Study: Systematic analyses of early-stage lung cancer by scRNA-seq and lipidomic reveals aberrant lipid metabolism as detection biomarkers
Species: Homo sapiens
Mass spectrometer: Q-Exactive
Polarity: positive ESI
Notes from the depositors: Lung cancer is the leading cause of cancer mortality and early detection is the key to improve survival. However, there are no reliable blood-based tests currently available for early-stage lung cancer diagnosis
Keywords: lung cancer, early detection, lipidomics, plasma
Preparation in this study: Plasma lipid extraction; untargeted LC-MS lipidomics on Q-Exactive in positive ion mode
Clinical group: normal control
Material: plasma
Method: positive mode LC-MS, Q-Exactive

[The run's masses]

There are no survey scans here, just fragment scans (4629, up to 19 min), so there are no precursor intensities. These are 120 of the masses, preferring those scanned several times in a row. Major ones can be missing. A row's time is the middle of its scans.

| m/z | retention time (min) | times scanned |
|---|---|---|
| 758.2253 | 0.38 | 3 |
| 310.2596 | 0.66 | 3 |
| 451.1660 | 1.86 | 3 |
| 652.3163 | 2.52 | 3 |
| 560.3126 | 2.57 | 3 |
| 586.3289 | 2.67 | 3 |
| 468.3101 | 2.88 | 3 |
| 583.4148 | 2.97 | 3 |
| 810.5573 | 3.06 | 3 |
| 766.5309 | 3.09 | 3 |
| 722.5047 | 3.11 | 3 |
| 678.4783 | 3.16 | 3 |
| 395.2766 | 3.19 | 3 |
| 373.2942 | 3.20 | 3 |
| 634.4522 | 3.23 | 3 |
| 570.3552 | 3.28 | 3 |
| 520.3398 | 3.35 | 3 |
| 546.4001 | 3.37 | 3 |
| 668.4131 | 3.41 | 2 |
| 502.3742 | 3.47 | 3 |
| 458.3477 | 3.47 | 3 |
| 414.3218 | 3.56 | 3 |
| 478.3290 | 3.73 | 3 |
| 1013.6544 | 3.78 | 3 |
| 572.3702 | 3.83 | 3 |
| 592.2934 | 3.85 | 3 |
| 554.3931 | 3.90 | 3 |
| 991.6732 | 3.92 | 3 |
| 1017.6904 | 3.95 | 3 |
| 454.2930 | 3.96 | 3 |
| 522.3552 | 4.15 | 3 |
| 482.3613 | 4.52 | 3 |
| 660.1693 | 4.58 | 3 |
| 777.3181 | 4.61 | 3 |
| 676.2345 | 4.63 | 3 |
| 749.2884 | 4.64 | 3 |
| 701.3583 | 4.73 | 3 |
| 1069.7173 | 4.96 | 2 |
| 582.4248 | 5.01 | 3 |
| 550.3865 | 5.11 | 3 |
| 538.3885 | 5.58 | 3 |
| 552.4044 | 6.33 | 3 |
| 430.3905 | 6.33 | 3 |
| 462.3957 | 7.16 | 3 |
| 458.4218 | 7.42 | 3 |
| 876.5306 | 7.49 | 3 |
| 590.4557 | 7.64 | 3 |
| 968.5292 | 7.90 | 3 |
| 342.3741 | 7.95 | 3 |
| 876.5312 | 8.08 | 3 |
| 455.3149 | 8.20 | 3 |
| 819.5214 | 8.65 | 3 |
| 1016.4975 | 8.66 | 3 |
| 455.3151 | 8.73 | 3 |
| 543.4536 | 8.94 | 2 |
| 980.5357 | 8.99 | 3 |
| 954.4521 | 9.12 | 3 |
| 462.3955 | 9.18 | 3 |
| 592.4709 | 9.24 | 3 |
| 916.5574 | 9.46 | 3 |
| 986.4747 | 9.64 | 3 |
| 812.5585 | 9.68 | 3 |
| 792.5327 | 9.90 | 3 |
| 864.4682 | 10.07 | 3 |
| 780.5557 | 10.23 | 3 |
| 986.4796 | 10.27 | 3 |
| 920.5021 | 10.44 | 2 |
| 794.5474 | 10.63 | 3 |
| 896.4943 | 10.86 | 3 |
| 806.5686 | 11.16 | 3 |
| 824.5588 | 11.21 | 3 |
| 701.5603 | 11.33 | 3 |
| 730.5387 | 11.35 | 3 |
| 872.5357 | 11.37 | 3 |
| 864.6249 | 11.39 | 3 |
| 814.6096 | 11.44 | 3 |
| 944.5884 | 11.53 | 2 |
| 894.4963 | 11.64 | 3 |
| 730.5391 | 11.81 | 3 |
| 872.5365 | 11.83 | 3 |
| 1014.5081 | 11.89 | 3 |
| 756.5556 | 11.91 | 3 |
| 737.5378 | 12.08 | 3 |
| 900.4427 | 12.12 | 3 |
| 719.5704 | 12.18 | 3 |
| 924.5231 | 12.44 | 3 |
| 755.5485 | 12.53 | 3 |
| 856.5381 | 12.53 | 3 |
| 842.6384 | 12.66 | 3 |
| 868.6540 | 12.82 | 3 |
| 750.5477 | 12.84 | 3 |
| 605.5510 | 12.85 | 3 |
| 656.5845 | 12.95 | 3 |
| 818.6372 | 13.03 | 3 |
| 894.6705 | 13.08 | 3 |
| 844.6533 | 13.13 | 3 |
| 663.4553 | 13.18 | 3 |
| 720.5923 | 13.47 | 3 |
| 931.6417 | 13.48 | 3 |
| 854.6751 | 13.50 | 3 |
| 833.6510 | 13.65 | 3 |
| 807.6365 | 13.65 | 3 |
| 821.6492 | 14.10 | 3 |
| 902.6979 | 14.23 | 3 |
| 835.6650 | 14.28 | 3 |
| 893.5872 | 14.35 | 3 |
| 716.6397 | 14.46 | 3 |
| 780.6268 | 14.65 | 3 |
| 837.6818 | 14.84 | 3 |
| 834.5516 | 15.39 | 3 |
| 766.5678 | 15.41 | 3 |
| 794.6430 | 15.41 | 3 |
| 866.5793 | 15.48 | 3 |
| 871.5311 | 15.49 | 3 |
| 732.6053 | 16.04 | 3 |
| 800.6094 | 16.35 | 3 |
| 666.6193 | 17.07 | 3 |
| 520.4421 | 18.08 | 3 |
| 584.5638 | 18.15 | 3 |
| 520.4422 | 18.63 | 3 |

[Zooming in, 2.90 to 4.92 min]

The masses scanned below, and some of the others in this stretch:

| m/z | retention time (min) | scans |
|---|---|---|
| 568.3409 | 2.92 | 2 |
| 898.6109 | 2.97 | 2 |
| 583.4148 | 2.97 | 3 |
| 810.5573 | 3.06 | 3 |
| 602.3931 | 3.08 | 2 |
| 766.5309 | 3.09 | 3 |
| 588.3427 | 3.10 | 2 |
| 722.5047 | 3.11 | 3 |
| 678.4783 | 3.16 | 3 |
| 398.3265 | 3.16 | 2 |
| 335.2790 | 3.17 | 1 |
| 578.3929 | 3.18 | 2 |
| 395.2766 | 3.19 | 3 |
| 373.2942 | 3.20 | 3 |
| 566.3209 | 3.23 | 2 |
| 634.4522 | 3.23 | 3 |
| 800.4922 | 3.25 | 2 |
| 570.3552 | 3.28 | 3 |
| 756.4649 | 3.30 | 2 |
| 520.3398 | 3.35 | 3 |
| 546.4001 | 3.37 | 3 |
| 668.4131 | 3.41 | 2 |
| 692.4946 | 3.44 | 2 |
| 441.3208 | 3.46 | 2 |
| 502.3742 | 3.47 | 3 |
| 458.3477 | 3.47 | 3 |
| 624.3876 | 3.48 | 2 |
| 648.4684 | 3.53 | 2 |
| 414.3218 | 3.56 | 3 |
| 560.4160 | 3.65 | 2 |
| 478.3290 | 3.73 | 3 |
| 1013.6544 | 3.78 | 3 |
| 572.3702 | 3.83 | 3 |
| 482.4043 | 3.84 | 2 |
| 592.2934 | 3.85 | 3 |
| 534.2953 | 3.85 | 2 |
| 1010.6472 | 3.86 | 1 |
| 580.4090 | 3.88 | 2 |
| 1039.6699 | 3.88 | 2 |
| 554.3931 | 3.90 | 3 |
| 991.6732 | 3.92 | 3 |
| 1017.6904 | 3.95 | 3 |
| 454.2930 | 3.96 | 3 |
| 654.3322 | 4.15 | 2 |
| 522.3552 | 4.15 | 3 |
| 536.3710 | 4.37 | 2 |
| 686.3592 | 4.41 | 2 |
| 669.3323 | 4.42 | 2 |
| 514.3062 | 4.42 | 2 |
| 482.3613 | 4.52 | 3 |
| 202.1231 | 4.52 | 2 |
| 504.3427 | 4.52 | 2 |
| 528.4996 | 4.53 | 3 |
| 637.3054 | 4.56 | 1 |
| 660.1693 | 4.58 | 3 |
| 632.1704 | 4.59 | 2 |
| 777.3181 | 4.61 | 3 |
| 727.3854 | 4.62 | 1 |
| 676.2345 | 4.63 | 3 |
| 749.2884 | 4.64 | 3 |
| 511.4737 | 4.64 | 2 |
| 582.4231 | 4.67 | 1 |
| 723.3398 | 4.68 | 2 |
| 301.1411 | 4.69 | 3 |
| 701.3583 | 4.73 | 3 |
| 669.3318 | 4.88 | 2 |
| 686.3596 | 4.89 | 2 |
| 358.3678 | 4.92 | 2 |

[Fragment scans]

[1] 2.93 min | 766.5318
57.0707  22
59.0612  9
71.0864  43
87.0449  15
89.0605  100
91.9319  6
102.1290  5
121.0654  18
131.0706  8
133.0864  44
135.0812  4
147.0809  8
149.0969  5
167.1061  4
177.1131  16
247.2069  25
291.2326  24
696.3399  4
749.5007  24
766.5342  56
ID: [M+NH4]+ of C39H72O13; a weak lead is CCCCCCCCCc1ccc(OCCOCCOCCOCCOCCOCCOCCOCCOCCOCCOCCOCCO)cc1 or something close to it. Likely class: Phenol ethers.
Assigned peaks: 57.0707: C4H9+; 71.0864: C5H11+; 87.0449: C4H7O2+; 89.0605: C4H9O2+; 121.0654: C8H9O+; 131.0706: C6H11O3+; 133.0864: C6H13O3+; 135.0812: C9H11O+; 147.0809: C10H11O+; 149.0969: C10H13O+; 177.1131: C8H17O4+; 247.2069: C17H27O+; 291.2326: C19H31O2+; 766.5342: C39H76NO13+ (precursor)
Structure candidates for C39H72O13 [M+NH4]+, most likely first: CCCCCCCCCc1ccc(OCCOCCOCCOCCOCCOCCOCCOCCOCCOCCOCCOCCO)cc1 34%; CCCCCCC(C)(C)c1ccc(OCCOCCOCCOCCOCCOCCOCCOCCOCCOCCOCCOCCO)cc1 10%; CCC(C)CCC(CC)c1ccc(OCCOCCOCCOCCOCCOCCOCCOCCOCCOCCOCCOCCO)cc1 6%; CCCCC(CCCC)c1ccc(OCCOCCOCCOCCOCCOCCOCCOCCOCCOCCOCCOCCO)cc1 3%; other 47%

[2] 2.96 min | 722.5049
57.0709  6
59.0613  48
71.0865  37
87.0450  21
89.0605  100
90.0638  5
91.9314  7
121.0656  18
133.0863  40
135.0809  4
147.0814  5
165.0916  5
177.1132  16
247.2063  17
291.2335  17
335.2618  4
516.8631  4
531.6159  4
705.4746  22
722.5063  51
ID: [M+NH4]+ of C37H68O12; a weak lead is CCCCCCCCCc1ccc(OCCOCCOCCOCCOCCOCCOCCOCCOCCOCCOCCO)cc1 or something close to it. Likely class: Phenol ethers.
Assigned peaks: 57.0709: C4H9+; 71.0865: C5H11+; 87.0450: C4H7O2+; 89.0605: C4H9O2+; 121.0656: C8H9O+; 133.0863: C6H13O3+; 135.0809: C9H11O+; 147.0814: C10H11O+; 165.0916: C10H13O2+; 177.1132: C8H17O4+; 247.2063: C17H27O+; 291.2335: C19H31O2+; 335.2618: C21H35O3+; 722.5063: C37H72NO12+ (precursor)
Structure candidates for C37H68O12 [M+NH4]+, most likely first: CCCCCCCCCc1ccc(OCCOCCOCCOCCOCCOCCOCCOCCOCCOCCOCCO)cc1 35%; CCCCCCC(C)(C)c1ccc(OCCOCCOCCOCCOCCOCCOCCOCCOCCOCCOCCO)cc1 11%; CCC(C)CCC(CC)c1ccc(OCCOCCOCCOCCOCCOCCOCCOCCOCCOCCOCCO)cc1 7%; other 47%

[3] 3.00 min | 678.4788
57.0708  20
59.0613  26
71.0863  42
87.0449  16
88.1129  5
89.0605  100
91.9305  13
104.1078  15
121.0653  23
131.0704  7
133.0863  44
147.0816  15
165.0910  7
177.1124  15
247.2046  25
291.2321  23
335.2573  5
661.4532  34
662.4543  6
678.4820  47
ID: Likely formula C35H64O11 ([M+NH4]+, ion C35H68NO11+). Likely class: Phenol ethers.
Assigned peaks: 57.0708: C4H9+; 71.0863: C5H11+; 87.0449: C4H7O2+; 89.0605: C4H9O2+; 121.0653: C8H9O+; 131.0704: C6H11O3+; 133.0863: C6H13O3+; 147.0816: C10H11O+; 165.0910: C10H13O2+; 177.1124: C8H17O4+; 291.2321: C19H31O2+; 335.2573: C21H35O3+; 661.4532: C35H65O11+; 678.4820: C35H68NO11+ (precursor)
Structure candidates for C35H64O11 [M+NH4]+, most likely first: CCCCCCCCCc1ccc(OCCOCCOCCOCCOCCOCCOCCOCCOCCOCCO)cc1 29%; CCCCCCC(C)(C)c1ccc(OCCOCCOCCOCCOCCOCCOCCOCCOCCOCCO)cc1 14%; CC(C)C(C)CC(C)(C)c1ccc(OCCOCCOCCOCCOCCOCCOCCOCCOCCOCCO)cc1 6%; CC(C)CCCCCCc1ccc(OCCOCCOCCOCCOCCOCCOCCOCCOCCOCCO)cc1 3%; other 48%

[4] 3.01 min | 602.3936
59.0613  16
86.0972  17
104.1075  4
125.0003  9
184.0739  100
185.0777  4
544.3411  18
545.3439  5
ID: Small ions: 86.0972 C5H12N+, 59.0613 C2H7N2+.

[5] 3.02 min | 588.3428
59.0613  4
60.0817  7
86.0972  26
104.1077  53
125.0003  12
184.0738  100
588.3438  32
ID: Small ions: 104.1077 C5H14NO+, 86.0972 C5H12N+, 60.0817 C3H10N+.

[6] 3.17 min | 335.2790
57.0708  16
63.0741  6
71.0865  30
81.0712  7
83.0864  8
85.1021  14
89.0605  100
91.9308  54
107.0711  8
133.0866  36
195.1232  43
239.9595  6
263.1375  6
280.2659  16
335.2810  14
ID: Tentative composition C18H39O5+.
Assigned peaks: 57.0708: C4H9+; 71.0865: C5H11+; 81.0712: C6H9+; 83.0864: C6H11+; 85.1021: C6H13+; 107.0711: C4H11O3+; 195.1232: C8H19O5+; 335.2810: C18H39O5+ (precursor)
Structure candidates for C18H38O5 [M+H]+, most likely first: 2-[2-[2-(2-decoxyethoxy)ethoxy]ethoxy]ethanol, CCCCCCCCCCOCCOCCOCCOCCO 29%; 2-[2-[2-[2-(2-methylnonoxy)ethoxy]ethoxy]ethoxy]ethanol, CCCCCCCC(C)COCCOCCOCCOCCO 4%; 2-[2-[2-[2-(3-methylnonoxy)ethoxy]ethoxy]ethoxy]ethanol, CCCCCCC(C)CCOCCOCCOCCOCCO 4%; other 63%

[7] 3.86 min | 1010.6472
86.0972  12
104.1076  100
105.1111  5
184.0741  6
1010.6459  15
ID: Small ions: 104.1076 C5H14NO+, 86.0972 C5H12N+.

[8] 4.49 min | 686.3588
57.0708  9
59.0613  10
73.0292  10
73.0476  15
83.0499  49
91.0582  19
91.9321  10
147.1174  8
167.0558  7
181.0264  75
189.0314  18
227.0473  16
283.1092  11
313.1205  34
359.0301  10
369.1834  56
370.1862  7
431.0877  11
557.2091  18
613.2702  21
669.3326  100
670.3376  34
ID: Tentative composition C34H58NO9P2+.
Assigned peaks: 57.0708: C4H9+; 73.0292: C3H5O2+; 83.0499: C5H7O+; 147.1174: C11H15+; 167.0558: C5H11O6+; 181.0264: C5H10O5P+; 189.0314: C7H10O4P+; 227.0473: C10H12O4P+; 283.1092: C14H20O4P+; 313.1205: C15H22O5P+; 369.1834: C19H30O5P+; 557.2091: C26H39O9P2+; 613.2702: C30H47O9P2+; 669.3326: C34H55O9P2+

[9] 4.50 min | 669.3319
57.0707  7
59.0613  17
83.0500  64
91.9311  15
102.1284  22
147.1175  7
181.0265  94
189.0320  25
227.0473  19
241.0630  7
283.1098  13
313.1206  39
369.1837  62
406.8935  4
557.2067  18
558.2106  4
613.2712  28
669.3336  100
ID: Likely formula C34H54O9P2 ([M+H]+, ion C34H55O9P2+). This scan alone may not settle the call.
Assigned peaks: 57.0707: C4H9+; 83.0500: C5H7O+; 147.1175: C11H15+; 181.0265: C5H10O5P+; 189.0320: C7H10O4P+; 227.0473: C10H12O4P+; 241.0630: C11H14O4P+; 283.1098: C14H20O4P+; 313.1206: C15H22O5P+; 369.1837: C19H30O5P+; 557.2067: C26H39O9P2+; 613.2712: C30H47O9P2+; 669.3336: C34H55O9P2+ (precursor)
Structure candidates for C34H54O9P2 [M+H]+, most likely first: COP(=O)(OCC1(CO)COP(=O)(Oc2ccc(C(C)(C)C)cc2C(C)(C)C)OC1)Oc1ccc(C(C)(C)C)cc1C(C)(C)C (in silico) 14%; other 86%

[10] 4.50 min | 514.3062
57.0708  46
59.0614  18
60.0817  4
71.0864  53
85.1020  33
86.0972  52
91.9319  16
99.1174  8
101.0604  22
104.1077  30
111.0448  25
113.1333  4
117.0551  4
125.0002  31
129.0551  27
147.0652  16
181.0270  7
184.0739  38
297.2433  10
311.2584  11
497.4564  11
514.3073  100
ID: Small ions: 117.0551 C5H9O3+, 113.1333 C8H17+, 104.1077 C5H14NO+, 99.1174 C7H15+, 86.0972 C5H12N+, 85.1020 C6H13+, 71.0864 C5H11+, 60.0817 C3H10N+, 59.0614 C2H7N2+, 57.0708 C4H9+.

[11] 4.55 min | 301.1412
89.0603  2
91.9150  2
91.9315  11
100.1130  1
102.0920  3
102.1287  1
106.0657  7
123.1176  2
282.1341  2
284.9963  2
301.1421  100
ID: Small ions: 123.1176 C9H15+, 106.0657 C7H8N+, 102.1287 C6H16N+, 100.1130 C6H14N+, 89.0603 C4H9O2+.

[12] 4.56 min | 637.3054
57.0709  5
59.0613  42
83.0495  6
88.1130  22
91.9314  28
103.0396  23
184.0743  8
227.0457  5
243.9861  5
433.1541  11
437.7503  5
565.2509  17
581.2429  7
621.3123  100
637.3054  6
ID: Tentative composition C23H46N6NaO13+. This scan alone may not settle the call.

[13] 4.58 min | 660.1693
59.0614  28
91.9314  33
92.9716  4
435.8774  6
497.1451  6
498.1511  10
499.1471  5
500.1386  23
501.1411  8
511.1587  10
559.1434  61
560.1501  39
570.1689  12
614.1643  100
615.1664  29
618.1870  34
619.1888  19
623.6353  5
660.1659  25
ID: Neutral losses: CH2O2 to 614.1643. Small ions: 59.0614 C2H7N2+.

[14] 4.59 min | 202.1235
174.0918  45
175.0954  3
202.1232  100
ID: Tentatively 6-ethoxy-2,4-dimethylquinoline, CCOc1ccc2nc(C)cc(C)c2c1 (C13H15NO, [M+H]+).
Assigned peaks: 174.0918: C11H12NO+; 202.1232: C13H16NO+ (precursor)
Structure candidates for C13H15NO [M+H]+, most likely first: 6-ethoxy-2,4-dimethylquinoline, CCOc1ccc2nc(C)cc(C)c2c1 67%; other 33%

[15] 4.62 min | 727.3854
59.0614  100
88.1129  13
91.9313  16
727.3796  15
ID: Small ions: 88.1129 C5H14N+, 59.0614 C2H7N2+.

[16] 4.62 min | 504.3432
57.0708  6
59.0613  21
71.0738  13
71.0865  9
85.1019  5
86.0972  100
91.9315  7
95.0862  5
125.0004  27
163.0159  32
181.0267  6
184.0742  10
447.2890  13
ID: Tentative composition C26H51NO6P+. Another ion of the same compound would help confirm this.
Assigned peaks: 57.0708: C4H9+; 71.0865: C5H11+; 85.1019: C6H13+; 86.0972: C5H12N+; 95.0862: C7H11+; 125.0004: C2H6O4P+; 163.0159: C5H8O4P+; 181.0267: C5H10O5P+; 447.2890: C23H44O6P+

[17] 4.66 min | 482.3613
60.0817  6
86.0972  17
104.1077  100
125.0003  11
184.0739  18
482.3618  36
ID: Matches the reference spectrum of LPC O-16:0: C24H52NO6P, ion [M+H]+. Belongs to ether lysophosphatidylcholine.
Assigned peaks: 60.0817: C3H10N+; 86.0972: C5H12N+; 104.1077: C5H14NO+; 125.0003: C2H6O4P+; 482.3618: C24H53NO6P+ (precursor)

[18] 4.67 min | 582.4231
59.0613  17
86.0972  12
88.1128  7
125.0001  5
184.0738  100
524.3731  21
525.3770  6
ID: Small ions: 88.1128 C5H14N+, 86.0972 C5H12N+, 59.0613 C2H7N2+.

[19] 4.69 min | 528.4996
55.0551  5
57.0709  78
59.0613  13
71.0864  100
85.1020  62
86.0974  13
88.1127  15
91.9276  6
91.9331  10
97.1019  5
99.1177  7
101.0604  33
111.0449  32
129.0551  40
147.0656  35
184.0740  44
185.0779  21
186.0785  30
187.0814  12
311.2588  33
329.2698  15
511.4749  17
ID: Tentative formulas, best first: C32H66NO4+ 0.80. Assuming C32H66NO4+: peaks explained: 511.4749 C32H63O4+, 329.2698 C19H37O4+, 147.0656 C6H11O4+, 129.0551 C6H9O3+, 111.0449 C6H7O2+, 101.0604 C5H9O2+, 99.1177 C7H15+, 97.1019 C7H13+, 85.1020 C6H13+, 71.0864 C5H11+, 57.0709 C4H9+, 55.0551 C4H7+. Neutral losses: NH3 to 511.4749.

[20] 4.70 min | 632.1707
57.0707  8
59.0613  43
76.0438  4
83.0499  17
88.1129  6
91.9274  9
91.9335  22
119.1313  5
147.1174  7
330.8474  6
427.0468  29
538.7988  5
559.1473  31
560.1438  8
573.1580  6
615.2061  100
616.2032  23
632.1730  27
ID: Small ions: 88.1129 C5H14N+, 59.0613 C2H7N2+, 57.0707 C4H9+.

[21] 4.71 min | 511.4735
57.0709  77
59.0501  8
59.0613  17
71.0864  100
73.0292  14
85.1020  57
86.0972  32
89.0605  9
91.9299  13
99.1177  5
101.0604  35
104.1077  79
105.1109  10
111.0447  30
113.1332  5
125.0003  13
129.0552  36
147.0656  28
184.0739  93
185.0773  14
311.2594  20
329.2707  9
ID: Small ions: 113.1332 C8H17+, 104.1077 C5H14NO+, 89.0605 C4H9O2+, 86.0972 C5H12N+, 85.1020 C6H13+, 73.0292 C3H5O2+, 71.0864 C5H11+, 59.0613 C2H7N2+, 59.0501 C3H7O+, 57.0709 C4H9+.

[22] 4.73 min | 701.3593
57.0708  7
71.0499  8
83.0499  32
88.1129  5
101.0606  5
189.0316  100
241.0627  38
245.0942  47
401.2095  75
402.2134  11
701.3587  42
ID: Tentative composition C35H59O10P2+.
Assigned peaks: 57.0708: C4H9+; 71.0499: C4H7O+; 83.0499: C5H7O+; 101.0606: C5H9O2+; 189.0316: C7H10O4P+; 241.0627: C11H14O4P+; 245.0942: C11H18O4P+; 401.2095: C20H34O6P+; 701.3587: C35H59O10P2+ (precursor)

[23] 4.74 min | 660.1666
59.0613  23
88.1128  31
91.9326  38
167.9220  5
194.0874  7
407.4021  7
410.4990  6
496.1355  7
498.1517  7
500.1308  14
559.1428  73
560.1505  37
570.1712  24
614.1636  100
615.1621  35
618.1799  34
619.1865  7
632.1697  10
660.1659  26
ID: Neutral losses: CH2O2 to 614.1636. Small ions: 88.1128 C5H14N+, 59.0613 C2H7N2+.

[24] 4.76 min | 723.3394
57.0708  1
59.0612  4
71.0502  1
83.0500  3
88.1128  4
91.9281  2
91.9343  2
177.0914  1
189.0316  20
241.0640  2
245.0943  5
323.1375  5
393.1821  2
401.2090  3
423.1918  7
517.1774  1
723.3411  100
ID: Tentative composition C35H58NaO10P2+. This scan alone may not settle the call.
Assigned peaks: 57.0708: C4H9+; 71.0502: C4H7O+; 83.0500: C5H7O+; 177.0914: C11H13O2+; 723.3411: C35H58NaO10P2+ (precursor)
Structure candidates for C35H58O10P2 [M+Na]+, most likely first: COP(=O)(OC)OCC(CO)(CO)COP(=O)(Oc1ccc(C(C)(C)C)cc1C(C)(C)C)Oc1ccc(C(C)(C)C)cc1C(C)(C)C (in silico) 12%; other 88%

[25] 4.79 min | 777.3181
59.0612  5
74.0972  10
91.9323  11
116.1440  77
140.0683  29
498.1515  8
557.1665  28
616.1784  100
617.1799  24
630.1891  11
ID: Small ions: 116.1440 C7H18N+, 74.0972 C4H12N+.

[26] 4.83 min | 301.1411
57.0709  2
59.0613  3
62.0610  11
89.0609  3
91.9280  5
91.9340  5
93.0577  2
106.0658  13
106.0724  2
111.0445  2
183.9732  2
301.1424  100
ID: Small ions: 106.0658 C7H8N+, 89.0609 C4H9O2+, 62.0610 C2H8NO+, 59.0613 C2H7N2+, 57.0709 C4H9+.

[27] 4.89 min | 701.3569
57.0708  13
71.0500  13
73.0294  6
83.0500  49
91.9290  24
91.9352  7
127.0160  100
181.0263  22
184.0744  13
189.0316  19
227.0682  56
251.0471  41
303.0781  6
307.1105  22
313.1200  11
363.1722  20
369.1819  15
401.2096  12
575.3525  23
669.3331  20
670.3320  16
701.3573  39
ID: Likely formula C35H58O10P2 ([M+H]+, ion C35H59O10P2+).
Assigned peaks: 57.0708: C4H9+; 71.0500: C4H7O+; 73.0294: C3H5O2+; 83.0500: C5H7O+; 127.0160: C2H8O4P+; 181.0263: C5H10O5P+; 189.0316: C7H10O4P+; 227.0682: C7H16O6P+; 313.1200: C15H22O5P+; 401.2096: C20H34O6P+; 669.3331: C34H55O9P2+; 701.3573: C35H59O10P2+ (precursor)
Structure candidates for C35H58O10P2 [M+H]+, most likely first: COP(=O)(OC)OCC(CO)(CO)COP(=O)(Oc1ccc(C(C)(C)C)cc1C(C)(C)C)Oc1ccc(C(C)(C)C)cc1C(C)(C)C (in silico) 20%; other 80%

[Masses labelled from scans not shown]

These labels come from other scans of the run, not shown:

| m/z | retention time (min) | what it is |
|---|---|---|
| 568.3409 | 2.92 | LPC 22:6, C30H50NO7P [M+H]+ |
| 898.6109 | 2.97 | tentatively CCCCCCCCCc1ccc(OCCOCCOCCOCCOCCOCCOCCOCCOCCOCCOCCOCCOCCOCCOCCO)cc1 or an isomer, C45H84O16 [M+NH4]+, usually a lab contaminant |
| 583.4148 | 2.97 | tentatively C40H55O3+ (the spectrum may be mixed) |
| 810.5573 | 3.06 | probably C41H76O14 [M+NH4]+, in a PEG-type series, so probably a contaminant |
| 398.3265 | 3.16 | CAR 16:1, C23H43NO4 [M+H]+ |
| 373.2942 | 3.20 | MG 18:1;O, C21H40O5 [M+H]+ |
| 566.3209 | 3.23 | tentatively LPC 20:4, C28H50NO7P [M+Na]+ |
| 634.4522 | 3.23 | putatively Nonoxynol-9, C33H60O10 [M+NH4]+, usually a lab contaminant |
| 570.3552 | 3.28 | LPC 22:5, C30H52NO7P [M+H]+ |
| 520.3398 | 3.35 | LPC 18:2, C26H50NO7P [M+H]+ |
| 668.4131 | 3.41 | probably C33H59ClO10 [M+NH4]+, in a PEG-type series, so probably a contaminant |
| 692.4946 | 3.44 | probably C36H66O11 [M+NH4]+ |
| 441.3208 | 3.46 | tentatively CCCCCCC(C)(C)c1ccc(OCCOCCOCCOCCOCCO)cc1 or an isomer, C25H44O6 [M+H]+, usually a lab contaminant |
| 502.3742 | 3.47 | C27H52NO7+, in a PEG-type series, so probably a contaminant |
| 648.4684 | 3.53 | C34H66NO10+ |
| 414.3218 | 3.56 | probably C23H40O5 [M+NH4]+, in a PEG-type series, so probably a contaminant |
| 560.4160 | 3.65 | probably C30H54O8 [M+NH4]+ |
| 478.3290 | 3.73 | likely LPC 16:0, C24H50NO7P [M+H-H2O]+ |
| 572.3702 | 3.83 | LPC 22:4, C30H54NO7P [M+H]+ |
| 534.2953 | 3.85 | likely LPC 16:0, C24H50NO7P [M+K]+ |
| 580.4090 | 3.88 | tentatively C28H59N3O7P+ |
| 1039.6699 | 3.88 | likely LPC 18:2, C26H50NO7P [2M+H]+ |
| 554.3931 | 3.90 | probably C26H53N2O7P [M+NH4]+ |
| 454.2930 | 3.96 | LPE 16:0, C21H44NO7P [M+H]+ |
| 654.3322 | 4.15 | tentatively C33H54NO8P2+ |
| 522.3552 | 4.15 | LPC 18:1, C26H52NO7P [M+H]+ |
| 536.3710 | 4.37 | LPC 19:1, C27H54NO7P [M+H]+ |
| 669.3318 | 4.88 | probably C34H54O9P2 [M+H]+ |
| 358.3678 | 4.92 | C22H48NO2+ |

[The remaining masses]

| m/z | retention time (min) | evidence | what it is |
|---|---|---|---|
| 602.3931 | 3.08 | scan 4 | unassigned |
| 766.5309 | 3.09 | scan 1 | tentatively CCCCCCCCCc1ccc(OCCOCCOCCOCCOCCOCCOCCOCCOCCOCCOCCOCCO)cc1 or an isomer, C39H72O13 [M+NH4]+, usually a lab contaminant |
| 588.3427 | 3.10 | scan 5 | unassigned |
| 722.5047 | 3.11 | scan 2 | tentatively CCCCCCCCCc1ccc(OCCOCCOCCOCCOCCOCCOCCOCCOCCOCCOCCO)cc1 or an isomer, C37H68O12 [M+NH4]+, usually a lab contaminant |
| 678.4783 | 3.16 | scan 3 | probably C35H64O11 [M+NH4]+, in a PEG-type series, so probably a contaminant |
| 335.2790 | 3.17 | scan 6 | tentatively C18H39O5+ |
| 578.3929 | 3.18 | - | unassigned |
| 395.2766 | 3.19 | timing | probably [M+Na]+ of the molecule that gives 373.2942 (MG 18:1;O) |
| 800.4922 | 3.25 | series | probably an ethoxylated polymer, one of a series with steps of C2H4O |
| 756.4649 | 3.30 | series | probably an ethoxylated polymer, one of a series with steps of C2H4O |
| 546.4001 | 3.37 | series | probably an ethoxylated polymer, one of a series with steps of C2H4O |
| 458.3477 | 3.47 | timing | probably [M+NH4]+ of the molecule that gives 441.3208 (tentatively CCCCCCC(C)(C)c1ccc(OCCOCCOCCOCCOCCO)cc1 or an isomer), usually a lab contaminant |
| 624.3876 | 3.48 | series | probably an ethoxylated polymer, one of a series with steps of C2H4O |
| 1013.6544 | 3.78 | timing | probably [2M+Na]+ of the molecule that gives 534.2953 (likely LPC 16:0) |
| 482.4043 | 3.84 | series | probably an ethoxylated polymer, one of a series with steps of C2H4O |
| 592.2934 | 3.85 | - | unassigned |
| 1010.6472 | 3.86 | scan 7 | unassigned |
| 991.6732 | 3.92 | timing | probably [2M+H]+ of the molecule that gives 534.2953 (likely LPC 16:0) |
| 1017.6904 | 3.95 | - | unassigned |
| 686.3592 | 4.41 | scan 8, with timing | probably [M+NH4]+ of the molecule that gives 669.3323 (C34H54O9P2) |
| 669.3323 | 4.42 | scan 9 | probably C34H54O9P2 [M+H]+ |
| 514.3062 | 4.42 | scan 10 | unassigned |
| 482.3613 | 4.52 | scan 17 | putatively LPC O-16:0, C24H52NO6P [M+H]+ |
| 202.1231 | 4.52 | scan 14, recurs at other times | tentatively 6-ethoxy-2,4-dimethylquinoline, C13H15NO [M+H]+ (perhaps background, or a peak's tail) |
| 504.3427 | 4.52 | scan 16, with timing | tentatively C26H51NO6P+, though it may just be [M+Na]+ of the molecule that gives 482.3613 (putatively LPC O-16:0) |
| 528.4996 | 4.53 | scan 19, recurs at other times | unassigned (perhaps background, or a peak's tail) |
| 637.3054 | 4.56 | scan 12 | tentatively C23H46N6NaO13+ |
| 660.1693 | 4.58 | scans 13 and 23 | unassigned |
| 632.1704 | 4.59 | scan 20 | unassigned |
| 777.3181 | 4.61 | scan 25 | unassigned |
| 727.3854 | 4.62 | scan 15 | unassigned |
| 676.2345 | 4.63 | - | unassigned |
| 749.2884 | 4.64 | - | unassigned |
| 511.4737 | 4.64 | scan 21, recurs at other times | unassigned (perhaps background, or a peak's tail) |
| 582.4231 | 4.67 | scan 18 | unassigned |
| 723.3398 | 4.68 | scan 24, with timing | probably [M+Na]+ of the molecule that gives 701.3583 (C35H58O10P2) |
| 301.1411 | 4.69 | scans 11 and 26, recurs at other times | unassigned (perhaps background, or a peak's tail) |
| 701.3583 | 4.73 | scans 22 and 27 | probably C35H58O10P2 [M+H]+ |
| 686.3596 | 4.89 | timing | probably [M+NH4]+ of the molecule that gives 669.3318 (C34H54O9P2) |

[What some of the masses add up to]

- At 3.20 min, 2 masses probably come from one molecule, MG 18:1;O (C21H40O5): 373.2942 [M+H]+ and 395.2766 [M+Na]+.
- At 3.46 min, 2 masses probably come from one molecule, tentatively CCCCCCC(C)(C)c1ccc(OCCOCCOCCOCCOCCO)cc1 or an isomer (C25H44O6), usually a lab contaminant: 441.3208 [M+H]+ and 458.3477 [M+NH4]+.
- At 3.85 min, 3 masses probably come from one molecule, likely LPC 16:0 (C24H50NO7P): 534.2953 [M+K]+, 991.6732 [2M+H]+ and 1013.6544 [2M+Na]+.
- At 4.42 min, 2 masses probably come from one molecule, C34H54O9P2: 669.3323 [M+H]+ and 686.3592 [M+NH4]+.
- At 4.73 min, 2 masses probably come from one molecule, C35H58O10P2: 701.3583 [M+H]+ and 723.3398 [M+Na]+.
- At 4.88 min, 2 masses probably come from one molecule, C34H54O9P2: 669.3318 [M+H]+ and 686.3596 [M+NH4]+.